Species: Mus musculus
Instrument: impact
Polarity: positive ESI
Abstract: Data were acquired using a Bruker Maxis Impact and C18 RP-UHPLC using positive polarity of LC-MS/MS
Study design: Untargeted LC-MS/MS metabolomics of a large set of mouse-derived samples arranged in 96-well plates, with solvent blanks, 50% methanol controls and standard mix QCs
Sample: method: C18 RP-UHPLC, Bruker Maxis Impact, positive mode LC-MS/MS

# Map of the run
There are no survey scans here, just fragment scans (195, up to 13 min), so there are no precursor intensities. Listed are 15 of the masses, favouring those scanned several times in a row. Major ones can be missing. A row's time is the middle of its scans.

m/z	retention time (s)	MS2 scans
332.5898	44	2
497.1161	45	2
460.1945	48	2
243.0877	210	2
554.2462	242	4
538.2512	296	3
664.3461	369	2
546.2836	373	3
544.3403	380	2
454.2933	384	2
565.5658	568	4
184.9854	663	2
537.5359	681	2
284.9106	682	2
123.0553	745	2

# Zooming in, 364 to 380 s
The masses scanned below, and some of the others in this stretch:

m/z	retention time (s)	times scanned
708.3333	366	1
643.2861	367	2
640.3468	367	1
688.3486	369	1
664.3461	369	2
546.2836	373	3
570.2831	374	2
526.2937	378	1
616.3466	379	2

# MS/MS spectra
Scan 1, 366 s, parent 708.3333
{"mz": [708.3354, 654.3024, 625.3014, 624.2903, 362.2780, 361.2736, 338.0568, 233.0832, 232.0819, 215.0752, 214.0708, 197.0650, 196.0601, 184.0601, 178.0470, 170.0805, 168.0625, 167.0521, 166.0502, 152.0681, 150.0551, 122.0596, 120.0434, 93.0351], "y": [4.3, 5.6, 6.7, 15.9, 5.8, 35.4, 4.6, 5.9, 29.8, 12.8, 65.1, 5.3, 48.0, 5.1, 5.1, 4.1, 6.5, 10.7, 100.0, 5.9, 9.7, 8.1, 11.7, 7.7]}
Ion formula C30H56NNaO14P+; adduct and structure open. This ion alone may not settle the call. (p = 0.94).
Peak assignments:
708.3354 = C30H56NNaO14P+ (precursor)
361.2736 = C23H37O3+
232.0819 = C9H14NO6+
214.0708 = C9H12NO5+
196.0601 = C9H10NO4+
184.0601 = C8H10NO4+
178.0470 = C7H9NNaO3+
170.0805 = C8H12NO3+
168.0625 = C6H11NNaO3+
166.0502 = C8H8NO3+
152.0681 = C6H11NNaO2+
150.0551 = C8H8NO2+
122.0596 = C7H8NO+
120.0434 = C7H6NO+

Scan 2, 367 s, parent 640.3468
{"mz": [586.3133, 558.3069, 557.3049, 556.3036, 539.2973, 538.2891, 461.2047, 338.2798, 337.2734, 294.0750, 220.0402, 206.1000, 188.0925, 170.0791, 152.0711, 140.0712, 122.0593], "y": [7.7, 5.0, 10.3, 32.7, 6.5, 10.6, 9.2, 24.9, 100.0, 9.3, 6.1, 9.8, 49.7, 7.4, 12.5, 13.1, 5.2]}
Likely formula C29H54NO12P ([M+H]+, ion C29H55NO12P+). (p = 0.98).
Ranked candidates for C29H54NO12P [M+H]+:
0.44 CCCCCC=CCC=CCCCCCCCC(=O)OCC(O)COP(=O)(O)OCCNCC1(O)OCC(O)C(O)C1O
0.27 CCCCCC=CCC=CCCCCCCCC(=O)OC(CO)COP(=O)(O)OCCNCC1(O)OCC(O)C(O)C1O
0.06 Hexosyl LPE 18:2, CCCCCC=CCC=CCCCCCCCC(=O)OC(CO)COP(=O)(O)OCCNC1OC(CO)C(O)C(O)C1O
0.23 something else
Peak assignments:
586.3133 = C29H49NO9P+ (3 H2O lost)
556.3036 = C28H47NO8P+
539.2973 = C25H48O10P+
337.2734 = C21H37O3+
294.0750 = C17H12NO4+
188.0925 = C8H14NO4+
152.0711 = C8H10NO2+
140.0712 = C7H10NO2+
122.0593 = C7H8NO+

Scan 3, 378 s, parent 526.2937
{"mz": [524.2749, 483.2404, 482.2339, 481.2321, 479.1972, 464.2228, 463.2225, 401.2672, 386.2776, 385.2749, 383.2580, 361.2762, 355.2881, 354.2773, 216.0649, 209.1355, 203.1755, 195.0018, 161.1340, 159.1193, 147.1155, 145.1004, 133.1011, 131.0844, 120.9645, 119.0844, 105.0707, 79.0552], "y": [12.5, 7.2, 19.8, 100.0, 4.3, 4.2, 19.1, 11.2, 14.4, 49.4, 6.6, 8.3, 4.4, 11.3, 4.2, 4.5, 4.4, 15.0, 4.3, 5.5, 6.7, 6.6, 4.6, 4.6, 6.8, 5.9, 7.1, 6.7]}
[M+H]+ of LPE 22:6, C27H44NO7P (rule-based lipid annotation). Double-bond position and branching are not determined.
Peak assignments:
463.2225 = C25H36O6P+
385.2749 = C25H37O3+
383.2580 = C25H35O3+
216.0649 = C12H10NO3+
145.1004 = C11H13+
133.1011 = C10H13+
119.0844 = C9H11+
105.0707 = C8H9+

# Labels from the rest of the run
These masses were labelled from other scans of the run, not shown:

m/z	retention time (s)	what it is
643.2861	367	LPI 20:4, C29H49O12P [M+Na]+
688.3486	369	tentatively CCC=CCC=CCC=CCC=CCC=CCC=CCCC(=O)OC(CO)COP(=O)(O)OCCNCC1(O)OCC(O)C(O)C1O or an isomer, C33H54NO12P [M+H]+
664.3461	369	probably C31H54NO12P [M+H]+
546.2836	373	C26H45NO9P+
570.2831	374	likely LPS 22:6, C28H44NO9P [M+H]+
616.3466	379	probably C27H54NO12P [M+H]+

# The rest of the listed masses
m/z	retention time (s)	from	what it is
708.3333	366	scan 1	probably C30H56NNaO14P+
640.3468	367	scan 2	probably C29H54NO12P [M+H]+
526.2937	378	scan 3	LPE 22:6, C27H44NO7P [M+H]+